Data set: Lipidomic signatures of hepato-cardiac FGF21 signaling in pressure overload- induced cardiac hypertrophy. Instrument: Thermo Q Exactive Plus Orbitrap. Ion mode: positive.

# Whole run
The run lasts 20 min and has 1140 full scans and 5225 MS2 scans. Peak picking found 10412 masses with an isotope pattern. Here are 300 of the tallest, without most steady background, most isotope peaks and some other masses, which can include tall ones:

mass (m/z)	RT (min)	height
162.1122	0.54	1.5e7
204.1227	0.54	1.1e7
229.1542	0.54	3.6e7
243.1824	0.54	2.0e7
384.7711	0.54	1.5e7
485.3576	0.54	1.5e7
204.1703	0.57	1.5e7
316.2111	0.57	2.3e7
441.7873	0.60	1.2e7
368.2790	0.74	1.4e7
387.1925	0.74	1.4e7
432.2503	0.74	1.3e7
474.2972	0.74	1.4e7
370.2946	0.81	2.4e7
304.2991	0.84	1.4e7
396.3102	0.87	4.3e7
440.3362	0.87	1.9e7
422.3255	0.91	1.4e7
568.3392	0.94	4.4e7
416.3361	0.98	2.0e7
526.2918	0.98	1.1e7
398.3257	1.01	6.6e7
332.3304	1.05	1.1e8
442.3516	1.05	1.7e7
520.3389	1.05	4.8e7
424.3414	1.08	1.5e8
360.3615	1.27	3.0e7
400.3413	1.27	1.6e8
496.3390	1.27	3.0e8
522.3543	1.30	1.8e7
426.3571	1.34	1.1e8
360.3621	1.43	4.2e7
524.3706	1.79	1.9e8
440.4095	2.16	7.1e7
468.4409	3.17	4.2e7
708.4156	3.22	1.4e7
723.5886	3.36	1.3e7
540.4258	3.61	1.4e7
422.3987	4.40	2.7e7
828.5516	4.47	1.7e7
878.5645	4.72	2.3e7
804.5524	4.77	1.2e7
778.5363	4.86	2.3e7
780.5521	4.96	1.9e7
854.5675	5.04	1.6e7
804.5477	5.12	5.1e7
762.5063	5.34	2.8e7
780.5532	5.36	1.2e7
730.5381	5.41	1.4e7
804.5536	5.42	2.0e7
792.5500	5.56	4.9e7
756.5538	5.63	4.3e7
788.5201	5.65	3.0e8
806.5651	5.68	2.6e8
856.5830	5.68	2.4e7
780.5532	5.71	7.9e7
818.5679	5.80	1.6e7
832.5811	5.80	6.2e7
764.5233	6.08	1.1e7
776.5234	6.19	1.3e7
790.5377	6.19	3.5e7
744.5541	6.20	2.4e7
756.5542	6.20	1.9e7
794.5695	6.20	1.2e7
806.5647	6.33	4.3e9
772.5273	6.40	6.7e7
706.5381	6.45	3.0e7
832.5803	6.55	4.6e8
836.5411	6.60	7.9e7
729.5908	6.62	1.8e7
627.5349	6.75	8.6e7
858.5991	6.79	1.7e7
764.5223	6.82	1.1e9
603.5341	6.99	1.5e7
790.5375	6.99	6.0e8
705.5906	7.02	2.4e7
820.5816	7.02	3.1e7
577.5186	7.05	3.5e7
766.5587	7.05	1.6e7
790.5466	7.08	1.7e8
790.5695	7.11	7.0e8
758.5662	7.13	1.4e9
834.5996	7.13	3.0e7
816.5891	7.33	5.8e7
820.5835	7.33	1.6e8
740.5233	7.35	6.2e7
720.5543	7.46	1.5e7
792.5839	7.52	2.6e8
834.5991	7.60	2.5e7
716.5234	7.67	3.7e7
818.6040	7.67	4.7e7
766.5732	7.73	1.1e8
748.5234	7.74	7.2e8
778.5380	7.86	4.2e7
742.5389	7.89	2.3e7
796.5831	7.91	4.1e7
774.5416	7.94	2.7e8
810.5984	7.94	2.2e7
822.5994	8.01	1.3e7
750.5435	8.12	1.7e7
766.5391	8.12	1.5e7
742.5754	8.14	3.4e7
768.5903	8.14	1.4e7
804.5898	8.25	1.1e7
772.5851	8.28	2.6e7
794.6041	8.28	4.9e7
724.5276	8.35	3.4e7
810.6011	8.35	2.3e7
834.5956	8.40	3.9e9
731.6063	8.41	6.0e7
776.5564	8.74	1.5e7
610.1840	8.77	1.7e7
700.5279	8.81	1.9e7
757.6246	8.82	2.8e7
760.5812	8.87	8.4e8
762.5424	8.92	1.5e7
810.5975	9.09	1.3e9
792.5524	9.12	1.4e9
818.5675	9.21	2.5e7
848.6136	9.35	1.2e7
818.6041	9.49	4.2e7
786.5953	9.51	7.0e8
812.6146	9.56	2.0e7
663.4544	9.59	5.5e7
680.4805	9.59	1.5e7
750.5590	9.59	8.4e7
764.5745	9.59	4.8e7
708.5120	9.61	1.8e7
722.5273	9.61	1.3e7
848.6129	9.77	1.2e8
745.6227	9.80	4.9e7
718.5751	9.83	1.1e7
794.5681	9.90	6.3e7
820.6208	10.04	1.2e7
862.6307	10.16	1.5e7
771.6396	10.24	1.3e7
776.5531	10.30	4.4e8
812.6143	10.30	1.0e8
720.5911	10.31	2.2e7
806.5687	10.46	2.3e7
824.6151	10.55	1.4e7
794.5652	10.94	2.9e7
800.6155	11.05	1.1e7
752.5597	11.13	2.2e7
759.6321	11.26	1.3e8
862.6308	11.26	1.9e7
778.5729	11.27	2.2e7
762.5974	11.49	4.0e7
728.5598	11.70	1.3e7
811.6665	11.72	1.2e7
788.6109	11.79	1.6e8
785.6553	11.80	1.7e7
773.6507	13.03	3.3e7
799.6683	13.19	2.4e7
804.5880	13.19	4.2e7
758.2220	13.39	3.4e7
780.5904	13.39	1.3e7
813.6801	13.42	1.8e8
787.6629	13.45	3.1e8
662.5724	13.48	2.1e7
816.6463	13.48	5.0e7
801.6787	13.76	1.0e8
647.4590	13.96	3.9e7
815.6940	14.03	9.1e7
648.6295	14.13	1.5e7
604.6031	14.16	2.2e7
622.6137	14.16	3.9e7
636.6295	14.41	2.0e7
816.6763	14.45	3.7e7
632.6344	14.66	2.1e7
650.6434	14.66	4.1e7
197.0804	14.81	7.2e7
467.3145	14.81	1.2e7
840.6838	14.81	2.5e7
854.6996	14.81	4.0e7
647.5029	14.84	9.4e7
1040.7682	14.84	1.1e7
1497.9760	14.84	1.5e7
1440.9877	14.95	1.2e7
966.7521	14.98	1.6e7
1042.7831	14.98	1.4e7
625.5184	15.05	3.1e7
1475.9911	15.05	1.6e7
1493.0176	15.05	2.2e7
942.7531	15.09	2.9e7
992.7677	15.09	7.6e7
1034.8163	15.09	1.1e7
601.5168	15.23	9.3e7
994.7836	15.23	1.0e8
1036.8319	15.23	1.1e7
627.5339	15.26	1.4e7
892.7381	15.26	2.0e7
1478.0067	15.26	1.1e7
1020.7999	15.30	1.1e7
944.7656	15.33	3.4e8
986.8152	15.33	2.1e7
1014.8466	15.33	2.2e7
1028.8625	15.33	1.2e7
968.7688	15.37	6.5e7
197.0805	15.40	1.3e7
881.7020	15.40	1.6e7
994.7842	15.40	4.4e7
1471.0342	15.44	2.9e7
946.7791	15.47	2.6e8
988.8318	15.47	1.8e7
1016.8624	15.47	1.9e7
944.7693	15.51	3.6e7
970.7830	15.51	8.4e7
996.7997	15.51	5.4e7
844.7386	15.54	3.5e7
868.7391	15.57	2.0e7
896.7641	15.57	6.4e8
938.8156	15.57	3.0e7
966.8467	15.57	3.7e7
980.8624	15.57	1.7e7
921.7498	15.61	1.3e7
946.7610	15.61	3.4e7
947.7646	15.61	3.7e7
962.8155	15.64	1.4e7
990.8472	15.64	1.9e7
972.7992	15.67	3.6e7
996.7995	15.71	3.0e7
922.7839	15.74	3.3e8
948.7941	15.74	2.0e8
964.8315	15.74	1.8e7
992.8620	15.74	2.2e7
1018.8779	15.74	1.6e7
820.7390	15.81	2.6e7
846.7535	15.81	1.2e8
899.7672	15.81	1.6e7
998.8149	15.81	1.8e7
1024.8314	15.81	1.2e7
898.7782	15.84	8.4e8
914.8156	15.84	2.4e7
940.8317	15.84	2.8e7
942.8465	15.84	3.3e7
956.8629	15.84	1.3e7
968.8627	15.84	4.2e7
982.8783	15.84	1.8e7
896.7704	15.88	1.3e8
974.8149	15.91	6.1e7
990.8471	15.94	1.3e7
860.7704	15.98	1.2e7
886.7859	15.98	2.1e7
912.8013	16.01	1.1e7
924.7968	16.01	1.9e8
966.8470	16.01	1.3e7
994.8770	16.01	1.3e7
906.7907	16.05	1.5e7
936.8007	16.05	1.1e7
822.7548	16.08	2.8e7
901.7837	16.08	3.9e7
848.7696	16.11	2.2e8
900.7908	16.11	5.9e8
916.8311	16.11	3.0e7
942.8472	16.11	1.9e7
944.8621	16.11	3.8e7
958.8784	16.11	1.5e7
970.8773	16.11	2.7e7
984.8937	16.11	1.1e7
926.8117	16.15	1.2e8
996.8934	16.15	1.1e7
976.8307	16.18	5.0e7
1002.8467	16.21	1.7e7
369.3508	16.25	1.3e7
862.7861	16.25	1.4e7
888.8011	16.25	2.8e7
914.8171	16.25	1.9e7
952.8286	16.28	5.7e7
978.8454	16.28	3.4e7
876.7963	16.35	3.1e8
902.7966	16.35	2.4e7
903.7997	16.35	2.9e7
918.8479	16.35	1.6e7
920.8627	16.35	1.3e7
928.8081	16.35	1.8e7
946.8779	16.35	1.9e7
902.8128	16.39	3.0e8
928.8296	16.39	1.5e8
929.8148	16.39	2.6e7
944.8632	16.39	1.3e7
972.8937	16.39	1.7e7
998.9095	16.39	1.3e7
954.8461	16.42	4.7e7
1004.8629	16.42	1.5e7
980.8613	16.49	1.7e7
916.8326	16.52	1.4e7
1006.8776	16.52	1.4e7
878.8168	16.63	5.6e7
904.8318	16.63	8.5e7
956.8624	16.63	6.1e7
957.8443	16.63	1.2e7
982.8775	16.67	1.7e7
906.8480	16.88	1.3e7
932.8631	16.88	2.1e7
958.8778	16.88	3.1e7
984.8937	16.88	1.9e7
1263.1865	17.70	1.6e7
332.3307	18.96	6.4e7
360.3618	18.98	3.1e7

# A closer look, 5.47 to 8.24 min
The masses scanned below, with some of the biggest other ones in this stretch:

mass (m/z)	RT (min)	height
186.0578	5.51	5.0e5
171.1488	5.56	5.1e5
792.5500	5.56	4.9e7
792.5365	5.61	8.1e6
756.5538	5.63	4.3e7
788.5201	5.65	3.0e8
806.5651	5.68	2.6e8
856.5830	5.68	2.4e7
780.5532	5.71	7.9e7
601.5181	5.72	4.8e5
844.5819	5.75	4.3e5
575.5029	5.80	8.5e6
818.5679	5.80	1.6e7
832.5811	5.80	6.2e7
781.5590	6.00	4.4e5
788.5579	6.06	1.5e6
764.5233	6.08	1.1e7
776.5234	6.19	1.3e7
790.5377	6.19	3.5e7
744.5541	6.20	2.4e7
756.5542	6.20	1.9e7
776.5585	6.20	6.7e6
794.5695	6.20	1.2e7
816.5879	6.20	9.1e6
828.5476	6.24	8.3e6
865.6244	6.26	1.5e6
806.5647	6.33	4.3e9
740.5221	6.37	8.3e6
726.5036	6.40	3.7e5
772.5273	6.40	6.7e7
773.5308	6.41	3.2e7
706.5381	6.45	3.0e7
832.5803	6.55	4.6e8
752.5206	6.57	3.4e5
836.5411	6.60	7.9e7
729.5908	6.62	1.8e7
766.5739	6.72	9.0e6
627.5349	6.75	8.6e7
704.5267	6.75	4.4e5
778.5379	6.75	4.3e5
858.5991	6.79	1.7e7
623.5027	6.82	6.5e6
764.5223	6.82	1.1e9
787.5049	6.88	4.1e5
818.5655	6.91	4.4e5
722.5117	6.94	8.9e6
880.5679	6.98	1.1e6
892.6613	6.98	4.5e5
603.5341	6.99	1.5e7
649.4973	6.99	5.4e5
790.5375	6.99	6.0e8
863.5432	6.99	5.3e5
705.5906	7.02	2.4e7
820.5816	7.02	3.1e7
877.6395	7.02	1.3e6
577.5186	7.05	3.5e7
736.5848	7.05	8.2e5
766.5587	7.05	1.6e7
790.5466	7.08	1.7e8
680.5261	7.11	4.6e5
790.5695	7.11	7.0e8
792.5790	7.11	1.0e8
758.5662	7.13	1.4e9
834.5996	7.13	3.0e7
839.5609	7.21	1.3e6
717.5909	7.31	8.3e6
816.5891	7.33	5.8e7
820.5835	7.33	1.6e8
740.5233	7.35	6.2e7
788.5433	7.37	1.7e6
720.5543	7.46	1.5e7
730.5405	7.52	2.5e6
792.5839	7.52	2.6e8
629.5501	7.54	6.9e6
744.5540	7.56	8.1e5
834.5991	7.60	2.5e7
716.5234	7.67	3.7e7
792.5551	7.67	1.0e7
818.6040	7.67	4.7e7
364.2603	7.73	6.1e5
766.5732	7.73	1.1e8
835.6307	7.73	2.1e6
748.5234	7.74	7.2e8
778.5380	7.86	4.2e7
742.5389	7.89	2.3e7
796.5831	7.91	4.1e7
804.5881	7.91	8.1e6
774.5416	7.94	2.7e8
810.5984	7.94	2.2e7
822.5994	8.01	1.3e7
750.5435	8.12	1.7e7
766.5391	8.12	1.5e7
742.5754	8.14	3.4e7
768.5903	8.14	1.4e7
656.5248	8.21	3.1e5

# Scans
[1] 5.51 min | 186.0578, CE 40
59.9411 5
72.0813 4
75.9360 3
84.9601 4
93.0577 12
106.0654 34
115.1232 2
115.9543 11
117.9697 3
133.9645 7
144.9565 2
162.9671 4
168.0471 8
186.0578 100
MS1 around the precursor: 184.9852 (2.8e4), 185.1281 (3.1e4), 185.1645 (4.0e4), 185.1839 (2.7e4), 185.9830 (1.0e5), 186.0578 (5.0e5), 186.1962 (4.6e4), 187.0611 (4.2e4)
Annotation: Neutral losses: H2O to 168.0471. Best ion formula, uncertain: C8H12NO2S+. The call may need more than this one scan. (p = 0.55)

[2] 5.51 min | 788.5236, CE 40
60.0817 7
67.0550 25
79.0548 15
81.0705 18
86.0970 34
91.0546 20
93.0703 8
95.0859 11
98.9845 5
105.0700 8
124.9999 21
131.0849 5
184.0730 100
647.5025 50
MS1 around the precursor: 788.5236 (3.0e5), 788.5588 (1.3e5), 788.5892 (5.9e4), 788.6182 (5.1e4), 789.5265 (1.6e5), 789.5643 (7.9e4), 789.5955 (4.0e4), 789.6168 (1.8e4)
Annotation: The ion is C45H75NO8P+. (p = 0.98) Likely class: Glycerophospholipids. This scan alone may not settle the call.

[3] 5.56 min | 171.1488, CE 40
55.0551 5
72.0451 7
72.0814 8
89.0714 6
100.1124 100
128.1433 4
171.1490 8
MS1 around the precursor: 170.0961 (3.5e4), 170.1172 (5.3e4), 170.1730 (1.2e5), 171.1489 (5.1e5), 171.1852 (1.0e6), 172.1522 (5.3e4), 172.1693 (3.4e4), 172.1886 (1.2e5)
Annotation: Assigned ions: 100.1124 C6H14N+, 72.0814 C4H10N+, 72.0451 C3H6NO+. Ion C9H19N2O+, likely [M+H]+ of C9H18N2O; structure open. (p = 0.87) The spectrum may be mixed.
Ranked candidates for C9H18N2O [M+H]+: 2-amino-N-cyclohexylpropanamide, CC(N)C(=O)NC1CCCCC1: 21%; none of these: 79%

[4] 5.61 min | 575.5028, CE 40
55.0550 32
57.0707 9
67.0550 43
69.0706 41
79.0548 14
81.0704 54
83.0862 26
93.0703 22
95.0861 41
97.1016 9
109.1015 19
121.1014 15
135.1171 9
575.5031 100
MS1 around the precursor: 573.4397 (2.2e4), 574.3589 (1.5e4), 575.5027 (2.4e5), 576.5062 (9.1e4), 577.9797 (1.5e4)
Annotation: Assigned ions: 81.0704 C6H9+, 69.0706 C5H9+, 67.0550 C5H7+. Ion C37H67O4+, likely [M+H-H2O]+ of C37H68O5; structure open. (p = 0.73)

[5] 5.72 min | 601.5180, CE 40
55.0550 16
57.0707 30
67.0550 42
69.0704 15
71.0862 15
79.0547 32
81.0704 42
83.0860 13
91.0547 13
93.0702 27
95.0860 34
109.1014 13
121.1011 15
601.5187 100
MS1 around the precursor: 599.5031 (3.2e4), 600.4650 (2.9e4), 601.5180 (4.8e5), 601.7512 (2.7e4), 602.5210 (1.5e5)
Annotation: Assigned ions: 95.0860 C7H11+, 93.0702 C7H9+, 81.0704 C6H9+, 79.0547 C6H7+, 67.0550 C5H7+, 57.0707 C4H9+. Ion C39H69O4+, likely [M+H-H2O]+ of C39H70O5; structure open. (p = 0.89) Likely class: Glycerolipids.

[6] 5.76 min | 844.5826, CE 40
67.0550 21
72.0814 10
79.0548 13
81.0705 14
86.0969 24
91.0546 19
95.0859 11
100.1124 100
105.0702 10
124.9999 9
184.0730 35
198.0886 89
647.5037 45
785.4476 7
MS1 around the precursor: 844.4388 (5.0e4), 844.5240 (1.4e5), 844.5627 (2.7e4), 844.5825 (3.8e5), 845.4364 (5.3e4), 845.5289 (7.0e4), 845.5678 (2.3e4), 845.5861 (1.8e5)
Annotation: Best ion formula, uncertain: C47H84NNaO8P+.

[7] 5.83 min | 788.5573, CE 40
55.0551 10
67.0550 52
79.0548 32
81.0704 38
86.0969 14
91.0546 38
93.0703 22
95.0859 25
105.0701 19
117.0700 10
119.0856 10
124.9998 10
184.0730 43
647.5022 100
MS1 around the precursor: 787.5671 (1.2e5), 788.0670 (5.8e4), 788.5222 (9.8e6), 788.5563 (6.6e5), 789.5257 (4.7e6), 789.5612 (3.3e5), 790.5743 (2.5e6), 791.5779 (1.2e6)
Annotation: Assigned ions: 184.0730 C5H15NO4P+, 95.0859 C7H11+, 91.0546 C7H7+, 81.0704 C6H9+, 79.0548 C6H7+, 67.0550 C5H7+. Best ion formula, uncertain: C46H79NO7P+. (p = 0.60) The spectrum may be mixed.

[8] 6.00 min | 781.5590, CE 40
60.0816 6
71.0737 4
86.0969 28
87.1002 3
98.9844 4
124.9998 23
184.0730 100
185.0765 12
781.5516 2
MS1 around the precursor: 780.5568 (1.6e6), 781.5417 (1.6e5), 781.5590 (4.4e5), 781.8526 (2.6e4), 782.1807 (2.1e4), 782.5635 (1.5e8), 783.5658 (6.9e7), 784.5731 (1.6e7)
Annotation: Best ion formula, uncertain: C44H79NO8P+. What was isolated is the M+1 isotope of that ion. (p = 0.60)

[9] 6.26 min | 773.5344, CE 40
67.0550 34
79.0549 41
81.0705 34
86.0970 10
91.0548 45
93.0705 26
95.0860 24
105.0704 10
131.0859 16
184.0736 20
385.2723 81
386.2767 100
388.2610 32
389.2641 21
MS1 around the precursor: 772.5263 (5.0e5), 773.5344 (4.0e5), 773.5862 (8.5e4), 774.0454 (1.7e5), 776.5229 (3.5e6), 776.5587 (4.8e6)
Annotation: Low-mass fragments fit 93.0705 C7H9+, 91.0548 C7H7+, 81.0705 C6H9+, 79.0549 C6H7+, 67.0550 C5H7+.

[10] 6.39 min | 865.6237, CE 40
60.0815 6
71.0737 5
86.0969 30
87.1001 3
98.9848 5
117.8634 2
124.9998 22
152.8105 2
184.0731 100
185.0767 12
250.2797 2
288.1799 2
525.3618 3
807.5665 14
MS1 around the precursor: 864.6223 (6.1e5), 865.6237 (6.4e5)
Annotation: Low-mass fragments fit 86.0969 C5H12N+, 60.0815 C3H10N+.

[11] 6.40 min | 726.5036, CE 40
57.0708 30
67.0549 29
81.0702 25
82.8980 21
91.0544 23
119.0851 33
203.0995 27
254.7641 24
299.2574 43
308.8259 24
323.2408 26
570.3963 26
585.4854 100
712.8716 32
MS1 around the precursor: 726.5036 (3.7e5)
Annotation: Peaks explained: 299.2574 C18H35O3+, 119.0851 C9H11+. Lipid: PE 35:4 (C40H72NO8P, [M+H]+).

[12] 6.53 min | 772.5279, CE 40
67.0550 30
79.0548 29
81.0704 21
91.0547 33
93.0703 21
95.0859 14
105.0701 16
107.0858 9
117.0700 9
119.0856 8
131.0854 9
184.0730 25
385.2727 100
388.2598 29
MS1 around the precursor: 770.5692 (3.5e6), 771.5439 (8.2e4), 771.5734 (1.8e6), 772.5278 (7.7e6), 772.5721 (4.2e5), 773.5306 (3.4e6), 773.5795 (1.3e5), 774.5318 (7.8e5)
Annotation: Level 3: C45H74NO7P | [M+H]+ | PE O-40:9 or isomer. Belongs to ether phosphatidylethanolamine.

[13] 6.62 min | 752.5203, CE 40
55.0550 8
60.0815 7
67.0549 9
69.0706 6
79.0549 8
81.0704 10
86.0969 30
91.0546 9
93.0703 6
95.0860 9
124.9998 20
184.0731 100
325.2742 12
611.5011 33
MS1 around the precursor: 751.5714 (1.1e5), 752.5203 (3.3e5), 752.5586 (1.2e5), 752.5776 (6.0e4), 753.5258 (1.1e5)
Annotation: Fragment formulas: 325.2742 C20H37O3+, 184.0731 C5H15NO4P+, 124.9998 C2H6O4P+, 86.0969 C5H12N+. The ion is C42H75NO8P+. (p = 0.90)

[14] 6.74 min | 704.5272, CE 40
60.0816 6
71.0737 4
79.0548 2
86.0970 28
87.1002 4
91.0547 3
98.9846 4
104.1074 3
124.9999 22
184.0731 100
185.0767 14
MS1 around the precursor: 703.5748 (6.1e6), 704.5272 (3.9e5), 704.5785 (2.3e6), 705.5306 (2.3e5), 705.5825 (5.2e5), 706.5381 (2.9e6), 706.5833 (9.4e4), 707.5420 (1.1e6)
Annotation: Assigned product ions: 184.0731 C5H15NO4P+, 124.9999 C2H6O4P+, 86.0970 C5H12N+. Ion C38H75NO8P+, likely [M+H]+ of C38H74NO8P; structure open. (p = 0.98) Likely class: Glycerophospholipids.

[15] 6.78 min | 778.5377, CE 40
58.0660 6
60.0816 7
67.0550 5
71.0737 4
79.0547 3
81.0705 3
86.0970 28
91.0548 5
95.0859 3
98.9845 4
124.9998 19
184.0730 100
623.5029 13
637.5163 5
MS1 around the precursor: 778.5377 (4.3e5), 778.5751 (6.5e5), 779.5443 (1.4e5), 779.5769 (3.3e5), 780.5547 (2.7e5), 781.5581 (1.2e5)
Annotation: Assigned product ions: 184.0730 C5H15NO4P+, 124.9998 C2H6O4P+, 91.0548 C7H7+, 86.0970 C5H12N+, 60.0816 C3H10N+, 58.0660 C3H8N+. The ion is C44H77NO8P+. (p = 1.00) Likely class: Glycerophospholipids.

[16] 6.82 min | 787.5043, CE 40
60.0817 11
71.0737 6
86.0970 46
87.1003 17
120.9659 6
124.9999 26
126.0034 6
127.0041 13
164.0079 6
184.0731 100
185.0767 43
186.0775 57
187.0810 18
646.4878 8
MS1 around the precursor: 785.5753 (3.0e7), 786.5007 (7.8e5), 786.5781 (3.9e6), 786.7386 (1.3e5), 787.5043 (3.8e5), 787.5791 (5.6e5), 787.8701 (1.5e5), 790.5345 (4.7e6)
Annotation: Best ion formula, uncertain: C43H74NNaO8P+. What was isolated is the M+1 isotope of that ion. (p = 0.78) The spectrum may be mixed.

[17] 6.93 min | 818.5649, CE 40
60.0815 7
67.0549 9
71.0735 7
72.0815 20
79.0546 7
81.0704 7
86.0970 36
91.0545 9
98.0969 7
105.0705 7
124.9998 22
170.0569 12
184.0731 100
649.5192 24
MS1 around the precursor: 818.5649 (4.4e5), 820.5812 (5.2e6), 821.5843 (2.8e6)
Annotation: The ion is C45H82NNaO8P+. (p = 0.91) Likely class: Glycerophospholipids. Another ion of the same compound would help confirm this.

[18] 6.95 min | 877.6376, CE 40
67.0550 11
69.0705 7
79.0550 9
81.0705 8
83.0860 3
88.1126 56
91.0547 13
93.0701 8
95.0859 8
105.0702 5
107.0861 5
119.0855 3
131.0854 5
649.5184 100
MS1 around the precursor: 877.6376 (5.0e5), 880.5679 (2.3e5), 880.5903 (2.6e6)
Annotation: Best ion formula, uncertain: C49H90NaO11+. Another ion of the same compound would help confirm this.

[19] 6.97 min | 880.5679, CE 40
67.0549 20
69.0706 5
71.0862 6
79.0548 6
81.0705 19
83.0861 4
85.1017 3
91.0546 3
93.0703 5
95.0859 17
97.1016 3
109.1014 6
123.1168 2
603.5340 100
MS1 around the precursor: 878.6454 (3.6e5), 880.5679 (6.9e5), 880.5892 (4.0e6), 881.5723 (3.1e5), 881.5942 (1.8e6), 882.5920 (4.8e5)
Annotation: Ion C46H84NNaO11P+, likely [M+Na]+ of C46H84NO11P; structure open. (p = 0.72) Likely class: Glycerophospholipids. Another ion of the same compound would help confirm this. The spectrum may be mixed.

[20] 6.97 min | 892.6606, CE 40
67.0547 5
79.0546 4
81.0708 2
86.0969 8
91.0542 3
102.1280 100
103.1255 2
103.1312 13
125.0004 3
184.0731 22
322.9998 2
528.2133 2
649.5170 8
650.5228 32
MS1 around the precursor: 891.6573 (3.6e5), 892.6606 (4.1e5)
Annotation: Low-mass fragments fit 102.1280 C6H16N+, 86.0969 C5H12N+.

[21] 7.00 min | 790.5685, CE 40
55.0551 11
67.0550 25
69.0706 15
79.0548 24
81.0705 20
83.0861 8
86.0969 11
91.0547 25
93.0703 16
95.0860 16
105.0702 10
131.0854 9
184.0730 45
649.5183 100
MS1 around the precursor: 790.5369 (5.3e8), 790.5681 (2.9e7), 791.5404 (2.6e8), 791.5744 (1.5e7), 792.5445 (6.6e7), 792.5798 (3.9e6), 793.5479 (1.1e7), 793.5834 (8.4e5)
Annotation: Likely the lipid PC O-36:4 (C44H82NO7P, [M+Na]+). Another ion of the same compound would help confirm this. (p = 0.75) The spectrum may be mixed.

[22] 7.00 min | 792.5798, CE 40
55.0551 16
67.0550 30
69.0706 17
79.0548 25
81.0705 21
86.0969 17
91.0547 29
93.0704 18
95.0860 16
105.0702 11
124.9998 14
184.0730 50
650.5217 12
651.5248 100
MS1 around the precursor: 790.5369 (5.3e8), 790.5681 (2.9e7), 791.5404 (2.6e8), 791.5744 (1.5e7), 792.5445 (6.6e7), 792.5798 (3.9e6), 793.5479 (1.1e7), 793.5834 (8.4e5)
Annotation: Low-mass fragments fit 93.0704 C7H9+, 91.0547 C7H7+, 81.0705 C6H9+, 79.0548 C6H7+, 67.0550 C5H7+. The spectrum may be mixed.

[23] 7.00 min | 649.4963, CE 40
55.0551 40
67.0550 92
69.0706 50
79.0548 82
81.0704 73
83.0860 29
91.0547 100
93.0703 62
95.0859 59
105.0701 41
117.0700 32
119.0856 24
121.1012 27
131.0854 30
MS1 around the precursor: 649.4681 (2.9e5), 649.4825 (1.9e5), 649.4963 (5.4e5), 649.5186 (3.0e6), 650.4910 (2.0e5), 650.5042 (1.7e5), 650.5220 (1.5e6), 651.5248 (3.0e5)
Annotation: Formula candidates: C46H65O2+, score 0.62; C40H70ClO4+, score 0.08. Top candidate: [M+H]+ of C46H64O2. Under C46H65O2+: peaks explained: 91.0547 C7H7+, 79.0548 C6H7+, 67.0550 C5H7+. The spectrum may be mixed.

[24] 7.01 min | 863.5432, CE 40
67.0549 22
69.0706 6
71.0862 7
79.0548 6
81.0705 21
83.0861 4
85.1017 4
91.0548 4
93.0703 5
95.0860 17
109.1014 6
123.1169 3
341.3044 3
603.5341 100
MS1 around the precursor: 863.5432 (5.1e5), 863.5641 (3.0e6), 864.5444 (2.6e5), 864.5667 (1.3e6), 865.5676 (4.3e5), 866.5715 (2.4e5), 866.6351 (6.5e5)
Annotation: Best ion formula, uncertain: C46H81NaO11P+. Another ion of the same compound would help confirm this. (p = 0.69) The spectrum may be mixed.

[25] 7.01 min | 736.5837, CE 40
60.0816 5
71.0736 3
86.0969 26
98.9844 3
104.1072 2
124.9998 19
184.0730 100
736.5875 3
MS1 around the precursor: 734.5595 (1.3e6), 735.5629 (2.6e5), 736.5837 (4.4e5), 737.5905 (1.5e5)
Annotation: Assigned product ions: 184.0730 C5H15NO4P+, 124.9998 C2H6O4P+, 86.0969 C5H12N+. Tentatively the lipid PC O-32:0;O (C40H82NO8P, [M+H]+). (p = 0.66)

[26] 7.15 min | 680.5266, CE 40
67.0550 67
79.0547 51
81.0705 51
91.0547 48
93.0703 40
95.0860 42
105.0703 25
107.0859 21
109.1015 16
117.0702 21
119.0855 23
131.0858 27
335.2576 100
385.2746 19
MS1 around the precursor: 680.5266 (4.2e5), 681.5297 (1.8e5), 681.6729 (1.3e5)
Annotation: Peaks explained: 335.2576 C21H35O3+, 95.0860 C7H11+, 91.0547 C7H7+, 81.0705 C6H9+, 79.0547 C6H7+, 67.0550 C5H7+. Best ion formula, uncertain: C43H70NO5+.

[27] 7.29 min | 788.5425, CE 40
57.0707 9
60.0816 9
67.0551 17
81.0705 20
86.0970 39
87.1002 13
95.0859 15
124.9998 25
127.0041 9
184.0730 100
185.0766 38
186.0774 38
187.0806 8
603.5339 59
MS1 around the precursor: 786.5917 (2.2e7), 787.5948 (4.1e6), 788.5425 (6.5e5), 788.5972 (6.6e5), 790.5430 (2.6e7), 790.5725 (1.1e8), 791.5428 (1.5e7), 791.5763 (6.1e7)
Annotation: Assigned product ions: 603.5339 C39H71O4+, 184.0730 C5H15NO4P+. Ion C42H79NO10P+, likely [M+H]+ of C42H78NO10P; structure open. (p = 0.97)

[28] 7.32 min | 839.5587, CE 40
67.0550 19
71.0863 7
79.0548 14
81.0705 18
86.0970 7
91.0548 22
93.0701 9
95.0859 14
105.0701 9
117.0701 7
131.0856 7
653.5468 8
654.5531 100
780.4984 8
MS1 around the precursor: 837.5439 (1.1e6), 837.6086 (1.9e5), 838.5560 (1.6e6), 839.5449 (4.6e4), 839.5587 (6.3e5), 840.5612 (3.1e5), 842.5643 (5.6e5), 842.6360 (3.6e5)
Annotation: The ion is C48H81NaO8P+. Another ion of the same compound would help confirm this. (p = 0.96)

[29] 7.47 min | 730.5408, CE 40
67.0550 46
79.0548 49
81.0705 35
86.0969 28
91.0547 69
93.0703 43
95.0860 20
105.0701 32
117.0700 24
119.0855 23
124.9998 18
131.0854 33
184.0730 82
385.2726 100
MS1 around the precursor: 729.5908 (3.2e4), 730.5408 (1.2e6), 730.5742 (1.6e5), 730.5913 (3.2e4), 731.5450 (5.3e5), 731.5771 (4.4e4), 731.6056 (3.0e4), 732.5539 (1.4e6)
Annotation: Peaks explained: 385.2726 C18H42O6P+, 184.0730 C5H15NO4P+. Level 3: PC 32:2 | C40H76NO8P | [M+H]+.

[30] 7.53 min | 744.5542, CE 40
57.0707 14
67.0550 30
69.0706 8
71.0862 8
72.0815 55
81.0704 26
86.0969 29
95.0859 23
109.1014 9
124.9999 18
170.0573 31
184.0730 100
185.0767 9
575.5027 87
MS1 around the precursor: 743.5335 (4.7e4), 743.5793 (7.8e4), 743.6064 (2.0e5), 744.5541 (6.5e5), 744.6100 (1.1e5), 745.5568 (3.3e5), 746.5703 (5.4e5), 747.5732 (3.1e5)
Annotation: Assigned ions: 575.5027 C37H67O4+, 184.0730 C5H15NO4P+, 170.0573 C4H13NO4P+, 86.0969 C5H12N+, 72.0815 C4H10N+, 67.0550 C5H7+. The ion is C41H79NO8P+. (p = 1.00) Likely class: Glycerophospholipids.

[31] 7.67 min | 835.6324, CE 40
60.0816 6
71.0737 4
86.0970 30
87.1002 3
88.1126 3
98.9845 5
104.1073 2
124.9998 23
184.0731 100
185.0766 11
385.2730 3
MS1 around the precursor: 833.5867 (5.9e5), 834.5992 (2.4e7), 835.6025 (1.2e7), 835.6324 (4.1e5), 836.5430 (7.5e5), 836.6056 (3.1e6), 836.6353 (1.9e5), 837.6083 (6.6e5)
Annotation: Best ion formula, uncertain: C48H88N2O7P+. Another ion of the same compound would help confirm this. (p = 0.79) The spectrum may be mixed.

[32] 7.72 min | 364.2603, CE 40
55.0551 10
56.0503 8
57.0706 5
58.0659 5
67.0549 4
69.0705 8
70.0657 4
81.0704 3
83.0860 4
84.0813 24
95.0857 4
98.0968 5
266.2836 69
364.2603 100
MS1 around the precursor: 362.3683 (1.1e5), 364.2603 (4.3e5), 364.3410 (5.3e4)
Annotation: Neutral losses: H3PO4 to 266.2836. Peaks explained: 266.2836 C18H36N+, 84.0813 C5H10N+. The ion is C18H39NO4P+. (p = 0.94)

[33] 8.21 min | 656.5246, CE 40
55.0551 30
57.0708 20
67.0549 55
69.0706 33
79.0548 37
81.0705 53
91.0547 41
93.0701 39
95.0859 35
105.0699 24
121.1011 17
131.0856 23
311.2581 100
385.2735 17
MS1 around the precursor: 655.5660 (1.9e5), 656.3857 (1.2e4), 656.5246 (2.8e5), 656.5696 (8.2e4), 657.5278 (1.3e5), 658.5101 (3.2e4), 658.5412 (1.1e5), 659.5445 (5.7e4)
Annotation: Fragment formulas: 311.2581 C19H35O3+, 81.0705 C6H9+, 67.0549 C5H7+. Ion C41H70NO5+, likely [M+NH4]+ of C41H66O5; structure open. (p = 0.99) Likely class: Glycerolipids.

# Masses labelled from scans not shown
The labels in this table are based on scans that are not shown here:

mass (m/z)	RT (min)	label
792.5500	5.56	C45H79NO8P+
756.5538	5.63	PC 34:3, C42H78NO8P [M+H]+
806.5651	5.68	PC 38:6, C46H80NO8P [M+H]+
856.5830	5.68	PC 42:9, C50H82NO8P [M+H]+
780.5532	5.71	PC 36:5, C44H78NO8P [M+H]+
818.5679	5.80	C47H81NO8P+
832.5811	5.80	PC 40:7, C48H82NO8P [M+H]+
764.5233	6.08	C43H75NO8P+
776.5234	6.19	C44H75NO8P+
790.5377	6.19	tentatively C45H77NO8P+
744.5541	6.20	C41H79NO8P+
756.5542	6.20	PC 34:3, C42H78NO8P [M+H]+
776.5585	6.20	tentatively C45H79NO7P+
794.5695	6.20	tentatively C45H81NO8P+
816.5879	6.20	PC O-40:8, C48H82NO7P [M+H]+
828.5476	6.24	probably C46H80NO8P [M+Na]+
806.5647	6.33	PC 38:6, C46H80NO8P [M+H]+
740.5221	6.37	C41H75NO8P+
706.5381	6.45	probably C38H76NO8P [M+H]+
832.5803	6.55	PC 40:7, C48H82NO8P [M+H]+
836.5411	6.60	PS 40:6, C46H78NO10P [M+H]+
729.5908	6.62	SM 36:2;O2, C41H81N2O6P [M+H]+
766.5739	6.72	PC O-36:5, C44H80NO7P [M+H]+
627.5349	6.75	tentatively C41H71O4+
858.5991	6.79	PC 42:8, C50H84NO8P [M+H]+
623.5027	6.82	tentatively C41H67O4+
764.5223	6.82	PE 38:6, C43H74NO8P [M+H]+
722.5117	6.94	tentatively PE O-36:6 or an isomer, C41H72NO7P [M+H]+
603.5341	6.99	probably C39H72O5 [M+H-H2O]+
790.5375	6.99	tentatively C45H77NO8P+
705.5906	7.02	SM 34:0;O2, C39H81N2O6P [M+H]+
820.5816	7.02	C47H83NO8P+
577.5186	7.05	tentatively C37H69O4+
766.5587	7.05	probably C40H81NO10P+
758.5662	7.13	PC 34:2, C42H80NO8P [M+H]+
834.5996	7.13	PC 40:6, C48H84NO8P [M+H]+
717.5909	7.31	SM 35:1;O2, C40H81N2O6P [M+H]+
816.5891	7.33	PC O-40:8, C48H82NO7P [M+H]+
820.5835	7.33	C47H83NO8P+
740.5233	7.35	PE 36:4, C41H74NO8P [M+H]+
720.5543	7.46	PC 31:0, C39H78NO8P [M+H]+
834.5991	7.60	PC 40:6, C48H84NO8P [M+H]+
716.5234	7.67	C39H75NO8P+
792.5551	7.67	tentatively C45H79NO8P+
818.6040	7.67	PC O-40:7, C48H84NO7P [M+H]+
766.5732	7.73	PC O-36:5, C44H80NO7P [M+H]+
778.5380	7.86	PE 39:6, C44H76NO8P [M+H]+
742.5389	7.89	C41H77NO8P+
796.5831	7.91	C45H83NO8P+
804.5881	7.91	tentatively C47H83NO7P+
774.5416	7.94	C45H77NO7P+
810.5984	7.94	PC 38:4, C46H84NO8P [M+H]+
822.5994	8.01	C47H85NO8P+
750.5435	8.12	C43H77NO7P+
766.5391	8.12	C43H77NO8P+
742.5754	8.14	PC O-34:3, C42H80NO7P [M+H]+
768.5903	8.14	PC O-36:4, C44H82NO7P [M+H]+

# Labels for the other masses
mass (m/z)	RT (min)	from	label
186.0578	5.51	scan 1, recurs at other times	tentatively C8H12NO2S+ (perhaps background, or a peak's tail)
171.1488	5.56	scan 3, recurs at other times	probably C9H18N2O [M+H]+ (the spectrum may be mixed) (perhaps background, or a peak's tail)
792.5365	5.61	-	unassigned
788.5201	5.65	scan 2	probably C45H75NO8P+
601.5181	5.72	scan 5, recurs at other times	probably C39H70O5 [M+H-H2O]+ (perhaps background, or a peak's tail)
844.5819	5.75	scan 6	tentatively C47H84NNaO8P+
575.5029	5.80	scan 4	probably C37H68O5 [M+H-H2O]+
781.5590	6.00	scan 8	perhaps an isotope peak of C44H79NO8P+
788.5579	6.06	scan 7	tentatively C46H79NO7P+ (the spectrum may be mixed)
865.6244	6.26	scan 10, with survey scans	probably an isotope peak of 864.6218
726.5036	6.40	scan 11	PE 35:4, C40H72NO8P [M+H]+
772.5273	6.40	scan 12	tentatively PE O-40:9 or an isomer, C45H74NO7P [M+H]+
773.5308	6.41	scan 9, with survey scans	probably an isotope peak of 772.5273
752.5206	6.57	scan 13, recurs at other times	C42H75NO8P+ (perhaps background, or a peak's tail)
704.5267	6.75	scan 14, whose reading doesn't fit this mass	unassigned
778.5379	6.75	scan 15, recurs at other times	C44H77NO8P+ (perhaps background, or a peak's tail)
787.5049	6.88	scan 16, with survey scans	probably an isotope peak of 786.5024
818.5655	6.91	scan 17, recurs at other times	probably C45H82NNaO8P+ (perhaps background, or a peak's tail)
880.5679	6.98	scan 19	probably C46H84NO11P [M+Na]+ (the spectrum may be mixed)
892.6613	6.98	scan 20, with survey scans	probably an isotope peak of 891.6568
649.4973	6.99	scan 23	unassigned
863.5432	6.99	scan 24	tentatively C46H81NaO11P+ (the spectrum may be mixed)
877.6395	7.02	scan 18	tentatively C49H90NaO11+
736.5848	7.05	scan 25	tentatively PC O-32:0;O, C40H82NO8P [M+H]+
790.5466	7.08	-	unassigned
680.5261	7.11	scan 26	tentatively C43H70NO5+
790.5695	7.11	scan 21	likely PC O-36:4, C44H82NO7P [M+Na]+ (the spectrum may be mixed)
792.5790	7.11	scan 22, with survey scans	probably an isotope peak of 790.5695
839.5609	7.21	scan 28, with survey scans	probably an isotope peak of 838.5581, and not the ion that its scan alone suggests
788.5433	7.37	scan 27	probably C42H78NO10P [M+H]+
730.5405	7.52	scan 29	PC 32:2, C40H76NO8P [M+H]+
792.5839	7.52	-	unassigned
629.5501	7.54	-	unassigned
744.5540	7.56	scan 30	C41H79NO8P+
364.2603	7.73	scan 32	C18H39NO4P+
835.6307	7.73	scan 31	tentatively C48H88N2O7P+ (the spectrum may be mixed)
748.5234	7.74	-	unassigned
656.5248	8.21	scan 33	probably C41H66O5 [M+NH4]+